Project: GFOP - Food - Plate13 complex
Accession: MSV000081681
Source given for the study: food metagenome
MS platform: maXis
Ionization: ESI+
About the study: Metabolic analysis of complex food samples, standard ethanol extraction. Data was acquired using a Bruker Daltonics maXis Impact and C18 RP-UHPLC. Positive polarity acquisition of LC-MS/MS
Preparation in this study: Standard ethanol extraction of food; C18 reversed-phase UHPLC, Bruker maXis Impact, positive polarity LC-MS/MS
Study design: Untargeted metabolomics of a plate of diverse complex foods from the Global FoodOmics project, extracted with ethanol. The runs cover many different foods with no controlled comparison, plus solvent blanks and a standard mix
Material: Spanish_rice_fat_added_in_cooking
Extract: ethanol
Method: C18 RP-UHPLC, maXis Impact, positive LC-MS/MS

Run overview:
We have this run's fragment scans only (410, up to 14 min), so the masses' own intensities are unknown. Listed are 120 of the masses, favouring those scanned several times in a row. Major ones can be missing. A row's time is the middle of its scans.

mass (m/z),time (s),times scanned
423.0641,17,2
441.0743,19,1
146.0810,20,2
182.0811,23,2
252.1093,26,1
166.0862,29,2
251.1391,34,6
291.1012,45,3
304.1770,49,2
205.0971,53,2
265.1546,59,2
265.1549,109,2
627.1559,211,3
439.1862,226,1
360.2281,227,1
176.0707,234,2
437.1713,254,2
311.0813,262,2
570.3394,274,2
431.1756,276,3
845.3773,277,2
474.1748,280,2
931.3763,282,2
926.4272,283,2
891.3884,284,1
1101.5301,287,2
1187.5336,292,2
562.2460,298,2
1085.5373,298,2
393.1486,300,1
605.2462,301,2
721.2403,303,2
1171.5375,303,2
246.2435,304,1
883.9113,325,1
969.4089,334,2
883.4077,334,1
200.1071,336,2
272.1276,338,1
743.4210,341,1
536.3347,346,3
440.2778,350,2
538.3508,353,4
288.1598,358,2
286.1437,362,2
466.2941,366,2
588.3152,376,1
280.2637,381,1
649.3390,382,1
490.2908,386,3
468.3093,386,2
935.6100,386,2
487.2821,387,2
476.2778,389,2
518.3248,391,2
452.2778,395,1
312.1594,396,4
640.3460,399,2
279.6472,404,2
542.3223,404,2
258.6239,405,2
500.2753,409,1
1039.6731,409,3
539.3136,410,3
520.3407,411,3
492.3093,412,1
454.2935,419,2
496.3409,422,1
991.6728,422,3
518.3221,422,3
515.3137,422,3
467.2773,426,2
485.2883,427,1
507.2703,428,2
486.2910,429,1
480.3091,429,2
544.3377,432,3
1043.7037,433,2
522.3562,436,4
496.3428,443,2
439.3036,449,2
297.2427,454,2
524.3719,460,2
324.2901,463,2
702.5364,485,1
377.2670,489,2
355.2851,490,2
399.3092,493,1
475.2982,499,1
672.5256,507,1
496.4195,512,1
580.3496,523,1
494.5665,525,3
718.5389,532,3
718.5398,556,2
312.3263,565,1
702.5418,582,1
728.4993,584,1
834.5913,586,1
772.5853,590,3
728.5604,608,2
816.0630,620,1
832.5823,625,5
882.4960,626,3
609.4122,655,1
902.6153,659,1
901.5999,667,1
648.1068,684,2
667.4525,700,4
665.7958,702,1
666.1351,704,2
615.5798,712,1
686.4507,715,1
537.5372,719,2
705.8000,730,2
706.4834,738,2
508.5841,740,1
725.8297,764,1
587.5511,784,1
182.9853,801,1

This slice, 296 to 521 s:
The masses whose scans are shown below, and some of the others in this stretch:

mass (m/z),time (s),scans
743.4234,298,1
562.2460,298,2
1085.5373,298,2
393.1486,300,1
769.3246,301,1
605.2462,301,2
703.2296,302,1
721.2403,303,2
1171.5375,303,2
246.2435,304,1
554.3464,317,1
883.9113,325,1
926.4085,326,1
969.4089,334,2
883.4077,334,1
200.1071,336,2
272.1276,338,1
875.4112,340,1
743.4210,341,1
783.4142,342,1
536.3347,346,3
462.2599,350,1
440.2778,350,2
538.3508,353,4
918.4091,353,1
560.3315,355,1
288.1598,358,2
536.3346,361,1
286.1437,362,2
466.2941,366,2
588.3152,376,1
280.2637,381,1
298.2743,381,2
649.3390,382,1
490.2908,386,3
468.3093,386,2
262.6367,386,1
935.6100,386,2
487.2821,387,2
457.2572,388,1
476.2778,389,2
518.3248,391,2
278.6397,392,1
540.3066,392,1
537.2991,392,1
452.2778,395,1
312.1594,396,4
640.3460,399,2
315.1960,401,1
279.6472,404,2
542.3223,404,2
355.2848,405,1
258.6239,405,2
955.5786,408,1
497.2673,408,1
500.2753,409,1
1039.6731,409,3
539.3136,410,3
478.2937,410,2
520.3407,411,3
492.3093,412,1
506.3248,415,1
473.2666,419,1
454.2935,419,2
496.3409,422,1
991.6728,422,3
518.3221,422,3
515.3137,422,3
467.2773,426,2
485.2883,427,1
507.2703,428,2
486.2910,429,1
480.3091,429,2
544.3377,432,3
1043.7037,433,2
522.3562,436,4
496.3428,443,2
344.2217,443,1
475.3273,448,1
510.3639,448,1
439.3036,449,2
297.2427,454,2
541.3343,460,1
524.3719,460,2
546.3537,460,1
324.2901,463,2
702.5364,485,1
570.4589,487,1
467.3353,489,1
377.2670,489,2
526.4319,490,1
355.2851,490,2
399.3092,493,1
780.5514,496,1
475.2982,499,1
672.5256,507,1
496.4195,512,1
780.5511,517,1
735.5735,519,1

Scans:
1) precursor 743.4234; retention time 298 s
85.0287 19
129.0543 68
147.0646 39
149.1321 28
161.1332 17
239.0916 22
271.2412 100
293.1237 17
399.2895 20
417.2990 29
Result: Ion C38H63O14+, likely [M+H]+ of C38H62O14; structure open. Estimated probability 0.77.
Peaks:
- 85.0287 C4H5O2+
- 129.0543 C6H9O3+
- 147.0646 C6H11O4+
- 149.1321 C11H17+
- 161.1332 C12H17+
- 239.0916 C12H15O5+
- 271.2412 C20H31+
- 293.1237 C12H21O8+
- 399.2895 C26H39O3+
- 417.2990 C26H41O4+

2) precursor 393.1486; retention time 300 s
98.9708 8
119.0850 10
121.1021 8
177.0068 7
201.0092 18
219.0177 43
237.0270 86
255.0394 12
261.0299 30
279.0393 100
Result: By mass alone: 119.0850 C9H11+. No formula scored well. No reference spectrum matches.

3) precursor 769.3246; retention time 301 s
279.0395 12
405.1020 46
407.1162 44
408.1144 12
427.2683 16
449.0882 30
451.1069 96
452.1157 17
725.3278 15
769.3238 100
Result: Ion C35H54NaO17+, likely [M+Na]+ of C35H54O17; structure open. Estimated probability 0.81.
Peaks:
- 408.1144 C30H16O2+•
- 449.0882 C15H22NaO14+
- 452.1157 C17H24O14+•
- 769.3238 precursor

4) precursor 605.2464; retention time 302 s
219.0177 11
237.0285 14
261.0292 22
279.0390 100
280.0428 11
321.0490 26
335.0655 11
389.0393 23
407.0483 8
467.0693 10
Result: No formula scored well. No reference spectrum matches.

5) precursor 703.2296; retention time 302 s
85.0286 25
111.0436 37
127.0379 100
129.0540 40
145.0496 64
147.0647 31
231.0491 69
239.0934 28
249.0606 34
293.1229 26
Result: Best ion formula, uncertain: C27H43O21+. Estimated probability 0.74.
Peaks:
- 85.0286 C4H5O2+
- 111.0436 C6H7O2+
- 127.0379 C6H7O3+
- 129.0540 C6H9O3+
- 145.0496 C6H9O4+
- 147.0647 C6H11O4+
- 231.0491 C9H11O7+
- 249.0606 C9H13O8+
- 293.1229 C12H21O8+

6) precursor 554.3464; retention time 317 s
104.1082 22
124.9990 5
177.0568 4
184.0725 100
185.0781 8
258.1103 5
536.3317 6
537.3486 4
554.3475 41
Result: Ion C26H53NO9P+, likely [M+H]+ of C26H52NO9P; structure open. Estimated probability 0.97.
Peaks:
- 124.9990 C2H6O4P+
- 184.0725 C5H15NO4P+
- 258.1103 C8H21NO6P+
- 536.3317 C26H51NO8P+ (H2O lost)
- 554.3475 precursor
Chance of each structure for C26H52NO9P [M+H]+:
- CC(=O)OC(COCCCCCCCCCCCCCCCC(=O)O)COP(=O)([O-])OCC[N+](C)(C)C 9%
- other 91%

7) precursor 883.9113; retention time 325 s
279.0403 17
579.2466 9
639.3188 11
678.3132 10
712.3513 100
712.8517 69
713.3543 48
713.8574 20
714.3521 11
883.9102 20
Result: No formula scored well. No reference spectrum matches.

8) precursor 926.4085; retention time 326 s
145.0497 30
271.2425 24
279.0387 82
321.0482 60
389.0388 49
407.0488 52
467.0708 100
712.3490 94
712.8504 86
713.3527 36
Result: No formula scored well. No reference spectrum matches.

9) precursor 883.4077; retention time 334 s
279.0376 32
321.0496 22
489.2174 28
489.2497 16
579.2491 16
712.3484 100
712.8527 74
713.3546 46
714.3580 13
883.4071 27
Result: No formula scored well. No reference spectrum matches.

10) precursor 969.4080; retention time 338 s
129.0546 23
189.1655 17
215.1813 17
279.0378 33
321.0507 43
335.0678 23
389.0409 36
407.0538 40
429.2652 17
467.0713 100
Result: By mass alone: 129.0546 C6H9O3+. No formula scored well. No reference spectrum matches.

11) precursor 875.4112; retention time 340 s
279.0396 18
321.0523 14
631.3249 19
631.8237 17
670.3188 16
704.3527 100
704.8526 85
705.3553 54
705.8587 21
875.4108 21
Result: No formula scored well. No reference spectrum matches.

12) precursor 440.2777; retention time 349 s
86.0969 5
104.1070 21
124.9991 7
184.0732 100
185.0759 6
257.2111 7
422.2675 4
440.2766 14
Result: Fragments are those of a lysophosphatidylcholine. Mass fits LPC 12:0, C20H42NO7P, as [M+H]+.
Peaks:
- 86.0969 C5H12N+
- 104.1070 C5H14NO+
- 124.9991 C2H6O4P+
- 184.0732 C5H15NO4P+
- 257.2111 C15H29O3+
- 440.2766 precursor

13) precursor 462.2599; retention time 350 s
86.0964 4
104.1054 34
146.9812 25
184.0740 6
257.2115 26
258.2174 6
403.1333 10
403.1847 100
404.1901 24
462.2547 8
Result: Comes out with scan 12, and together they fit one molecule, C20H42NO7P, as [M+H]+ there and [M+Na]+ here. Likely the lipid LPC 12:0 (C20H42NO7P, [M+Na]+). Estimated probability 0.84.
Peaks:
- 86.0964 C5H12N+
- 146.9812 C2H5NaO4P+
- 257.2115 C15H29O3+
- 403.1847 C17H33NaO7P+ (C3H9N lost)
- 462.2547 precursor

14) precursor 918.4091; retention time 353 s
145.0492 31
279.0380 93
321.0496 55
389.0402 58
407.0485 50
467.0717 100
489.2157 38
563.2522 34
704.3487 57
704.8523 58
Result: No formula scored well. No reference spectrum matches.

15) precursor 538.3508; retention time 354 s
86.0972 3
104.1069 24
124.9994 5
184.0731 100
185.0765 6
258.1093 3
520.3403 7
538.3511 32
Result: Likely the lipid LPC 18:1;O (C26H52NO8P, [M+H]+). Estimated probability 0.90.
Peaks:
- 104.1069 C5H14NO+
- 124.9994 C2H6O4P+
- 184.0731 C5H15NO4P+
- 520.3403 C26H51NO7P+ (H2O lost)
- 538.3511 precursor

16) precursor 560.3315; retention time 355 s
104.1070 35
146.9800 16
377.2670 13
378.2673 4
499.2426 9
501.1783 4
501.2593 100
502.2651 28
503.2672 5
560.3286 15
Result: Appears at about the same time as scan 15, and together they fit one molecule, C26H52NO8P, as [M+H]+ there and [M+Na]+ here. So this ion is probably C26H52NNaO8P+.
Peaks:
- 104.1070 C5H14NO+
- 501.2593 C23H43NaO8P+ (C3H9N lost)
- 560.3286 precursor

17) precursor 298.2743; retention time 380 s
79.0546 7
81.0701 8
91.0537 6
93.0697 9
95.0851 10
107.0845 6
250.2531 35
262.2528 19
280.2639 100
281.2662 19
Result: A weak lead: SPB 18:2;O2, C18H35NO2, [M+H]+. Estimated probability 0.59.
Peaks:
- 79.0546 C6H7+
- 81.0701 C6H9+
- 91.0537 C7H7+
- 93.0697 C7H9+
- 95.0851 C7H11+
- 107.0845 C8H11+
- 250.2531 C17H32N+ (CH4O2 lost)
- 262.2528 C18H32N+ (2 H2O lost)
- 280.2639 C18H34NO+ (H2O lost)

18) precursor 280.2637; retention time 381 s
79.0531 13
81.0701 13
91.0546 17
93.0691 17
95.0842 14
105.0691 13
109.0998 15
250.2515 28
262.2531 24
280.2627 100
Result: Appears at about the same time as scan 17, and together they fit one molecule, C18H35NO2, as [M+H]+ there and [M+H-H2O]+ here. The ion is then C18H34NO+.

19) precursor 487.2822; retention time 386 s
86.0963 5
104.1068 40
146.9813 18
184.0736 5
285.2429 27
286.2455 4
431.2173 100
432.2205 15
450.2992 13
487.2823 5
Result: Mass differences fit C4H8 to 431.2173. By mass alone: 104.1068 C5H14NO+. No formula scored well. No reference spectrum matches.

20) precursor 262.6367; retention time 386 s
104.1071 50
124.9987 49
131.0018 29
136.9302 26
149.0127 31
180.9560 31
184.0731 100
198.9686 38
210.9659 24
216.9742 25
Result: No formula scored well. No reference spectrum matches.

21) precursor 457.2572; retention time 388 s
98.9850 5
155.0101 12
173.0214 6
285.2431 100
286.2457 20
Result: A weak lead: LPG 14:0, C20H41O9P, [M+H]+. Estimated probability 0.68.
Peaks:
- 98.9850 H4O4P+
- 155.0101 C3H8O5P+
- 173.0214 C3H10O6P+
- 285.2431 C17H33O3+

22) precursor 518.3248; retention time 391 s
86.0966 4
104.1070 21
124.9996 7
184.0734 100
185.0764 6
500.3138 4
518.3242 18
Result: LPC 18:3, C26H48NO7P, [M+H]+; lysophosphatidylcholine by its class-specific fragments.
Peaks:
- 86.0966 C5H12N+
- 104.1070 C5H14NO+
- 124.9996 C2H6O4P+
- 184.0734 C5H15NO4P+
- 518.3242 precursor

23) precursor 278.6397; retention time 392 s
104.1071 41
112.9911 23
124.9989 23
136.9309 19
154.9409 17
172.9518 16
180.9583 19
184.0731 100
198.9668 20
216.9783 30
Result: No formula scored well. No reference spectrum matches.

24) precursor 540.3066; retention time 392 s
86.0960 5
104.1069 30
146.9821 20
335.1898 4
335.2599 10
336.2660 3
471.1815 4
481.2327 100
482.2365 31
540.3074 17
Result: Appears at about the same time as scan 22, and the two masses fit one molecule, C26H48NO7P, as [M+H]+ there and [M+Na]+ here. So this ion is probably C26H48NNaO7P+.
Peaks:
- 86.0960 C5H12N+
- 104.1069 C5H14NO+
- 146.9821 C2H5NaO4P+
- 335.2599 C24H33N+•
- 481.2327 C23H39NaO7P+ (C3H9N lost)
- 540.3074 precursor

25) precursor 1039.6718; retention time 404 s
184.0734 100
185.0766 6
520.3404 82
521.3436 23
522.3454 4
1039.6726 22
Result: Best ion formula, uncertain: C52H101N2O14P2+.

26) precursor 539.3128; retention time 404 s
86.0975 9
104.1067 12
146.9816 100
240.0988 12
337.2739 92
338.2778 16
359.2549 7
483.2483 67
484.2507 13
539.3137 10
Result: Mass differences fit C4H8 to 483.2483. By mass alone: 104.1067 C5H14NO+. No formula scored well. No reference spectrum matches.

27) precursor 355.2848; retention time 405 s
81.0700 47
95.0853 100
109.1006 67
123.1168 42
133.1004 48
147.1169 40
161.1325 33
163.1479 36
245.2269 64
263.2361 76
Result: Ion C21H39O4+, likely [M+H]+ of C21H38O4; structure open. Estimated probability 0.94.
Peaks:
- 81.0700 C6H9+
- 95.0853 C7H11+
- 109.1006 C8H13+
- 123.1168 C9H15+
- 133.1004 C10H13+
- 147.1169 C11H15+
- 161.1325 C12H17+
- 163.1479 C12H19+
- 245.2269 C18H29+
- 263.2361 C18H31O+ (C3H8O3 lost)

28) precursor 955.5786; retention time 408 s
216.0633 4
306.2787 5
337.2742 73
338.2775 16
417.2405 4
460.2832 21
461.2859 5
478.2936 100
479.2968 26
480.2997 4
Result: Best ion formula, uncertain: C46H89N2O14P2+. Estimated probability 0.82. Class: Glycerophospholipids.
Peaks:
- 216.0633 C5H15NO6P+
- 306.2787 C20H36NO+
- 337.2742 C21H37O3+

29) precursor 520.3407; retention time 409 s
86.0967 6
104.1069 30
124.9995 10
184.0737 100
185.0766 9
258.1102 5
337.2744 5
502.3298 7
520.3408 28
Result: Lipid: LPC 18:2 (C26H50NO7P, [M+H]+).
Peaks:
- 86.0967 C5H12N+
- 104.1069 C5H14NO+
- 124.9995 C2H6O4P+
- 184.0737 C5H15NO4P+
- 258.1102 C8H21NO6P+
- 337.2744 C21H37O3+
- 502.3298 C26H49NO6P+ (H2O lost)
- 520.3408 precursor

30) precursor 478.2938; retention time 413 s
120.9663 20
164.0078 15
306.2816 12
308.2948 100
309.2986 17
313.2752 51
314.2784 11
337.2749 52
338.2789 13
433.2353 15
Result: Level 3: LPE 18:2 | C23H44NO7P | [M+H]+.
Peaks:
- 308.2948 C20H38NO+
- 313.2752 C22H35N+•
- 337.2749 C21H37O3+
- 433.2353 C21H38O7P+ (C2H7N lost)

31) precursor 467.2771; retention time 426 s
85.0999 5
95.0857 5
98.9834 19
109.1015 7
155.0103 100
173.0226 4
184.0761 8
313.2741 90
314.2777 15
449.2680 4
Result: Composition C22H44O8P+; not identified further. Estimated probability 0.95.
Peaks:
- 95.0857 C7H11+
- 98.9834 H4O4P+
- 109.1015 C8H13+
- 155.0103 C3H8O5P+
- 313.2741 C19H37O3+

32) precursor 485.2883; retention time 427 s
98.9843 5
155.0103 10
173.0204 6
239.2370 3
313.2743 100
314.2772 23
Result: Lipid LPG 16:0 (C22H45O9P, [M+H]+), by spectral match. The spectrum gives chain length, not branching or attachment site.
Peaks:
- 155.0103 C3H8O5P+
- 173.0204 C3H10O6P+
- 239.2370 C16H31O+
- 313.2743 C19H37O3+

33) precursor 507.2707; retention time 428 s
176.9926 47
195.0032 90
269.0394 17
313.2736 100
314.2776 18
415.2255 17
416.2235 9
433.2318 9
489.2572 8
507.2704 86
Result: Comes out with scan 32, and together they fit one molecule, C22H45O9P, as [M+H]+ there and [M+Na]+ here. Likely the lipid LPG 16:0 (C22H45O9P, [M+Na]+). Estimated probability 0.90.
Peaks:
- 176.9926 C3H7NaO5P+
- 195.0032 C3H9NaO6P+
- 313.2736 C19H37O3+
- 415.2255 C21H36O6P+
- 433.2318 C19H39NaO7P+ (C3H6O2 lost)
- 489.2572 C22H43NaO8P+ (H2O lost)
- 507.2704 precursor

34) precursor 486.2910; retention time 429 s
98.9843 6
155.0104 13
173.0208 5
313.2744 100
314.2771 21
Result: Likely the lipid LPG 16:0 (C22H45O9P, [M+H]+). What was isolated is the M+1 isotope of that ion. Estimated probability 0.78.

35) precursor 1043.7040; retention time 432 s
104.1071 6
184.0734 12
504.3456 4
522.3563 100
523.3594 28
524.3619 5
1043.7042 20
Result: Composition C52H105N2O14P2+; not identified further. Much of the strong signal is not assigned to this ion.

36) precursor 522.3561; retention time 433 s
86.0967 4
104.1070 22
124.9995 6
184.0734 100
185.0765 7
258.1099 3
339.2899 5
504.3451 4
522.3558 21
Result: LPC 18:1, C26H52NO7P, [M+H]+; lysophosphatidylcholine by its class-specific fragments.
Peaks:
- 104.1070 C5H14NO+
- 124.9995 C2H6O4P+
- 184.0734 C5H15NO4P+
- 339.2899 C21H39O3+
- 504.3451 C26H51NO6P+ (H2O lost)
- 522.3558 precursor

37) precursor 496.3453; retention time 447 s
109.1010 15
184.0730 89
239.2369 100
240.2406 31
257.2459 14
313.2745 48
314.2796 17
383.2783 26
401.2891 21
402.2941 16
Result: By mass alone: 109.1010 C8H13+. No formula scored well. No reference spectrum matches.

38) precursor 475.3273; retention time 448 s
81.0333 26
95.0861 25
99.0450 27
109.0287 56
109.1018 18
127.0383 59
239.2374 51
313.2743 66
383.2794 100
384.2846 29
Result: Mass differences fit C6H10O5 to 313.2743. By mass alone: 109.1018 C8H13+, 109.0287 C6H5O2+, 95.0861 C7H11+, 81.0333 C5H5O+. No formula scored well. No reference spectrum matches.

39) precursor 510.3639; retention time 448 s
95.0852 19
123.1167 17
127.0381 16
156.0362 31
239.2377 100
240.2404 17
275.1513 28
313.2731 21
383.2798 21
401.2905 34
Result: Composition C25H52NO9+; not identified further. Estimated probability 0.97.
Peaks:
- 95.0852 C7H11+
- 123.1167 C9H15+
- 127.0381 C6H7O3+
- 239.2377 C16H31O+
- 275.1513 C16H21NO3+•
- 313.2731 C19H37O3+
- 383.2798 C22H39O5+
- 401.2905 C22H41O6+

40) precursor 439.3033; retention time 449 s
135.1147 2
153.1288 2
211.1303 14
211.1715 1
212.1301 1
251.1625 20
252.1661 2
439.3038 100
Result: Ion C23H44NaO6+, likely [M+Na]+ of C23H44O6; structure open. Estimated probability 0.97.
Peaks:
- 211.1303 C10H20NaO3+
- 251.1625 C13H24NaO3+
- 439.3038 precursor

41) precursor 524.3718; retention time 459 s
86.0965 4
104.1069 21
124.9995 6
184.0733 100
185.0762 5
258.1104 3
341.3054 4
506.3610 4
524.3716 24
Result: [M+H]+ of LPC 18:0, C26H54NO7P (rule-based lipid annotation).
Peaks:
- 104.1069 C5H14NO+
- 124.9995 C2H6O4P+
- 184.0733 C5H15NO4P+
- 341.3054 C21H41O3+
- 506.3610 C26H53NO6P+ (H2O lost)
- 524.3716 precursor

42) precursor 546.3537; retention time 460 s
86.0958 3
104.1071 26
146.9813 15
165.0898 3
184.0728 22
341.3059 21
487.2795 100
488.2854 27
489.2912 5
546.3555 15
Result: Comes out with scan 41, and together they fit one molecule, C26H54NO7P, as [M+H]+ there and [M+Na]+ here. C26H54NO7P, [M+Na]+: LPC 18:0 or an isomer (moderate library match).
Peaks:
- 86.0958 C5H12N+
- 104.1071 C5H14NO+
- 146.9813 C2H5NaO4P+
- 341.3059 C21H41O3+
- 487.2795 C23H45NaO7P+ (C3H9N lost)
- 546.3555 precursor

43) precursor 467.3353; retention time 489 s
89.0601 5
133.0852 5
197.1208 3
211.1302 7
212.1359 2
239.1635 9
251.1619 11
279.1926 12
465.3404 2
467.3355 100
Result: By mass alone: 89.0601 C4H9O2+. Tentative formulas, best first: C25H48NaO6+, score 0.17. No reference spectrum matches.

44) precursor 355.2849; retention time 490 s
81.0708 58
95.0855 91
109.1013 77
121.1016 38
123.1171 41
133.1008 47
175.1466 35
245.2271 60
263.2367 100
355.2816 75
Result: Lipid MG 18:2 (C21H38O4, [M+H]+), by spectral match. Double-bond position and branching are not determined.
Peaks:
- 95.0855 C7H11+
- 109.1013 C8H13+
- 121.1016 C9H13+
- 123.1171 C9H15+
- 133.1008 C10H13+
- 245.2271 C18H29+
- 263.2367 C18H31O+ (C3H8O3 lost)
- 355.2816 precursor

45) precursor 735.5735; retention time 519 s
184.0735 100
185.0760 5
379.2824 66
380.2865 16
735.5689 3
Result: Tentative formulas, best first: C39H79N2O10+, score 0.40. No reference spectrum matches.

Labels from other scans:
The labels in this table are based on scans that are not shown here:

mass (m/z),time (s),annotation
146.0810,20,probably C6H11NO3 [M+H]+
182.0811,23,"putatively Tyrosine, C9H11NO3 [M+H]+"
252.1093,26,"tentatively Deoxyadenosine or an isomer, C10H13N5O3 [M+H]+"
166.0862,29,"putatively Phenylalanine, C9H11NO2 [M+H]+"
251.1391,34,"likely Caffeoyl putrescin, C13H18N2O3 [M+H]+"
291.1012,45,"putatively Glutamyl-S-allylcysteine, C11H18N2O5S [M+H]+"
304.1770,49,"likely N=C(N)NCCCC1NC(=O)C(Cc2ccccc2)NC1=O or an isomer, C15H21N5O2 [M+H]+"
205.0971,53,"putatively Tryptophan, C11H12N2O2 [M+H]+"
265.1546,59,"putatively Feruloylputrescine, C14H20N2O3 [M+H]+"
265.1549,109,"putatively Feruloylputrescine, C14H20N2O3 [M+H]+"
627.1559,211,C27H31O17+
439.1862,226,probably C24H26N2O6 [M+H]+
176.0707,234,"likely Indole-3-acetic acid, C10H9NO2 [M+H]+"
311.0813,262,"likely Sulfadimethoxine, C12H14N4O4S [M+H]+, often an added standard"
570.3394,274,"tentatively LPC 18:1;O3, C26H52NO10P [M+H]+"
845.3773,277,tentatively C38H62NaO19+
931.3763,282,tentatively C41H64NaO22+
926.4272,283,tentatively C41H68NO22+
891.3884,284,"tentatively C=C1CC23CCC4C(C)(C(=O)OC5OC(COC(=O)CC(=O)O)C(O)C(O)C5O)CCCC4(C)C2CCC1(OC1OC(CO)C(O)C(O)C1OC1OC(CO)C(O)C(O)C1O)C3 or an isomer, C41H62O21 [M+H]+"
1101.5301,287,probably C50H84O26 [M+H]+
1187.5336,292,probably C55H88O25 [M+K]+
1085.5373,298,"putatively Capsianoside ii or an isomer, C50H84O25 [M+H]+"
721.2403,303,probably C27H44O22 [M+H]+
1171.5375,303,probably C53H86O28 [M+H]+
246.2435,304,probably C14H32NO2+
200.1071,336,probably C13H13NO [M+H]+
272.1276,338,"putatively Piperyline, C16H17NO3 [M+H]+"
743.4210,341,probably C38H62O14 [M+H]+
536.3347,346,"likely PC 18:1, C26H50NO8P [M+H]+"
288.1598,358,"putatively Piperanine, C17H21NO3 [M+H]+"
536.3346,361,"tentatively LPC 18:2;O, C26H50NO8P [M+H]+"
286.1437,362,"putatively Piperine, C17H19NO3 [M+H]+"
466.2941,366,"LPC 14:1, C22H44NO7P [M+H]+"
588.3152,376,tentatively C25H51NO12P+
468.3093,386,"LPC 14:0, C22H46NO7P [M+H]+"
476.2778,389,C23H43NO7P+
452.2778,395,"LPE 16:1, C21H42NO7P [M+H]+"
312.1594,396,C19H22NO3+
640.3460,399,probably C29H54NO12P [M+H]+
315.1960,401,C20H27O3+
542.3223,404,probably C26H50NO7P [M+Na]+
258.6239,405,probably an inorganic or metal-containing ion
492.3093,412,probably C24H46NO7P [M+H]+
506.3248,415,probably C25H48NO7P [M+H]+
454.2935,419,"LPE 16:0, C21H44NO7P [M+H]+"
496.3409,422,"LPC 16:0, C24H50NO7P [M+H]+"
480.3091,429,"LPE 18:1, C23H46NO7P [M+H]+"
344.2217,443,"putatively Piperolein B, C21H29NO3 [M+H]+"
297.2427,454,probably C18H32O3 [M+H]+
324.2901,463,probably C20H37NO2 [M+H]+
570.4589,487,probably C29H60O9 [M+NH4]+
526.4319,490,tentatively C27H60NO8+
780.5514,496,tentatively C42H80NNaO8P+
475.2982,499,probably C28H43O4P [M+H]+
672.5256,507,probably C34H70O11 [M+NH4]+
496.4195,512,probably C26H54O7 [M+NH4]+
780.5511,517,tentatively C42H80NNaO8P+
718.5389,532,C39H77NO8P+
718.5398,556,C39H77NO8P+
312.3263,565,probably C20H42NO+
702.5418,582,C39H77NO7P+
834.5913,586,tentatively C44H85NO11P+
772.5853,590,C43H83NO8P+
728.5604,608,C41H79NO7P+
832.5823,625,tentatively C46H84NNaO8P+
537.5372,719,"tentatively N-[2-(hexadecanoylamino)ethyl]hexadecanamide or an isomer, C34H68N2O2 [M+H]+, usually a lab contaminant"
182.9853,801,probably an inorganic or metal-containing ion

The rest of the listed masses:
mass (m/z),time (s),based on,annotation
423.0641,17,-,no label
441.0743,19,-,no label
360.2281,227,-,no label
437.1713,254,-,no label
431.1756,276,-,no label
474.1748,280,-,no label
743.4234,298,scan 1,probably C38H62O14 [M+H]+
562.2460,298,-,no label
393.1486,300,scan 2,no label
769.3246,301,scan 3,probably C35H54O17 [M+Na]+
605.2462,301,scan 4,no label
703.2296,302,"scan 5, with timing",probably [M+H-H2O]+ of the molecule that gives 721.2403 (C27H44O22)
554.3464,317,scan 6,probably C26H52NO9P [M+H]+
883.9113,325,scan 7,no label
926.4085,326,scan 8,no label
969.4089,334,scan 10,no label
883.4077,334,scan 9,no label
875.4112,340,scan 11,no label
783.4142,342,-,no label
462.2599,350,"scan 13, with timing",probably [M+Na]+ of the molecule that gives 440.2778 (LPC 12:0)
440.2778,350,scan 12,"LPC 12:0, C20H42NO7P [M+H]+"
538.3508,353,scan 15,"likely LPC 18:1;O, C26H52NO8P [M+H]+"
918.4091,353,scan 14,no label
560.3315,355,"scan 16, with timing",probably [M+Na]+ of the molecule that gives 538.3508 (likely LPC 18:1;O)
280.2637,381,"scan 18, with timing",probably [M+H-H2O]+ of the molecule that gives 298.2743 (tentatively SPB 18:2;O2)
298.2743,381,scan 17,"tentatively SPB 18:2;O2, C18H35NO2 [M+H]+"
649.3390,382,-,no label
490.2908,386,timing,probably [M+Na]+ of the molecule that gives 468.3093 (LPC 14:0)
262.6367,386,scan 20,no label
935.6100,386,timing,probably [2M+H]+ of the molecule that gives 468.3093 (LPC 14:0)
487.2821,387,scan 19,no label
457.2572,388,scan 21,"tentatively LPG 14:0, C20H41O9P [M+H]+"
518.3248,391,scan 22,"LPC 18:3, C26H48NO7P [M+H]+"
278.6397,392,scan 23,no label
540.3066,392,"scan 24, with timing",probably [M+Na]+ of the molecule that gives 518.3248 (LPC 18:3)
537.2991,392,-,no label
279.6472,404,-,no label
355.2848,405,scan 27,probably C21H38O4 [M+H]+
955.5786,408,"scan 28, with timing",probably [2M+H]+ of the molecule that gives 478.2937 (LPE 18:2)
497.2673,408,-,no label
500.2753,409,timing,probably [M+Na]+ of the molecule that gives 478.2937 (LPE 18:2)
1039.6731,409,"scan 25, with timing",probably [2M+H]+ of the molecule that gives 520.3407 (LPC 18:2)
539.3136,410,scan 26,no label
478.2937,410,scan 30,"LPE 18:2, C23H44NO7P [M+H]+"
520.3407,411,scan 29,"LPC 18:2, C26H50NO7P [M+H]+"
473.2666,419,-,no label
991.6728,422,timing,probably [2M+H]+ of the molecule that gives 496.3409 (LPC 16:0)
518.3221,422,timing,probably [M+Na]+ of the molecule that gives 496.3409 (LPC 16:0)
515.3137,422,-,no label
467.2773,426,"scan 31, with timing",probably [M+H-H2O]+ of the molecule that gives 485.2883 (putatively LPG 16:0)
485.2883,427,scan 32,"putatively LPG 16:0, C22H45O9P [M+H]+"
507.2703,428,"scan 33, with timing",probably [M+Na]+ of the molecule that gives 485.2883 (putatively LPG 16:0)
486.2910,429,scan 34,perhaps an isotope peak of C22H46O9P+
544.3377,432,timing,probably [M+Na]+ of the molecule that gives 522.3562 (LPC 18:1)
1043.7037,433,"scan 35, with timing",probably [2M+H]+ of the molecule that gives 522.3562 (LPC 18:1)
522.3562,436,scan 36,"LPC 18:1, C26H52NO7P [M+H]+"
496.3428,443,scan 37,no label
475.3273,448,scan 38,no label
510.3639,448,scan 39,C25H52NO9+
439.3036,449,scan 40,probably C23H44O6 [M+Na]+
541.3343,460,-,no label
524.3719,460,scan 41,"LPC 18:0, C26H54NO7P [M+H]+"
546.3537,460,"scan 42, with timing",probably [M+Na]+ of the molecule that gives 524.3719 (LPC 18:0)
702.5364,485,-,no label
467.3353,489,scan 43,no label
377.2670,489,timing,probably [M+Na]+ of the molecule that gives 355.2851 (putatively MG 18:2)
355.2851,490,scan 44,"putatively MG 18:2, C21H38O4 [M+H]+"
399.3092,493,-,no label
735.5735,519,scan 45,no label
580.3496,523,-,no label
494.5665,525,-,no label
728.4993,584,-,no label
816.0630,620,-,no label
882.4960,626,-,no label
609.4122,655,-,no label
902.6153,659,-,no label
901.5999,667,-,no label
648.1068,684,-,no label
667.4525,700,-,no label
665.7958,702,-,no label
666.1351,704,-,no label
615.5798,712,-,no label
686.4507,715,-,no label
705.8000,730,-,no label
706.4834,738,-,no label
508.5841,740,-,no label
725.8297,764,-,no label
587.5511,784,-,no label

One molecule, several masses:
- At 303 s, 2 masses probably come from one molecule, C27H44O22: 721.2403 [M+H]+ and 703.2296 [M+H-H2O]+.
- At 350 s, 2 masses probably come from one molecule, LPC 12:0 (C20H42NO7P): 440.2778 [M+H]+ and 462.2599 [M+Na]+.
- At 353 s, 2 masses probably come from one molecule, likely LPC 18:1;O (C26H52NO8P): 538.3508 [M+H]+ and 560.3315 [M+Na]+.
- At 381 s, 2 masses probably come from one molecule, tentatively SPB 18:2;O2 (C18H35NO2): 298.2743 [M+H]+ and 280.2637 [M+H-H2O]+.
- At 386 s, 3 masses probably come from one molecule, LPC 14:0 (C22H46NO7P): 468.3093 [M+H]+, 490.2908 [M+Na]+ and 935.6100 [2M+H]+.
- At 391 s, 2 masses probably come from one molecule, LPC 18:3 (C26H48NO7P): 518.3248 [M+H]+ and 540.3066 [M+Na]+.
- At 410 s, 3 masses probably come from one molecule, LPE 18:2 (C23H44NO7P): 478.2937 [M+H]+, 500.2753 [M+Na]+ and 955.5786 [2M+H]+.
- At 411 s, 2 masses probably come from one molecule, LPC 18:2 (C26H50NO7P): 520.3407 [M+H]+ and 1039.6731 [2M+H]+.
- At 422 s, 3 masses probably come from one molecule, LPC 16:0 (C24H50NO7P): 496.3409 [M+H]+, 518.3221 [M+Na]+ and 991.6728 [2M+H]+.
- At 427 s, 3 masses probably come from one molecule, putatively LPG 16:0 (C22H45O9P): 485.2883 [M+H]+, 507.2703 [M+Na]+ and 467.2773 [M+H-H2O]+.
- At 436 s, 3 masses probably come from one molecule, LPC 18:1 (C26H52NO7P): 522.3562 [M+H]+, 544.3377 [M+Na]+ and 1043.7037 [2M+H]+.
- At 460 s, 2 masses probably come from one molecule, LPC 18:0 (C26H54NO7P): 524.3719 [M+H]+ and 546.3537 [M+Na]+.
- At 490 s, 2 masses probably come from one molecule, putatively MG 18:2 (C21H38O4): 355.2851 [M+H]+ and 377.2670 [M+Na]+.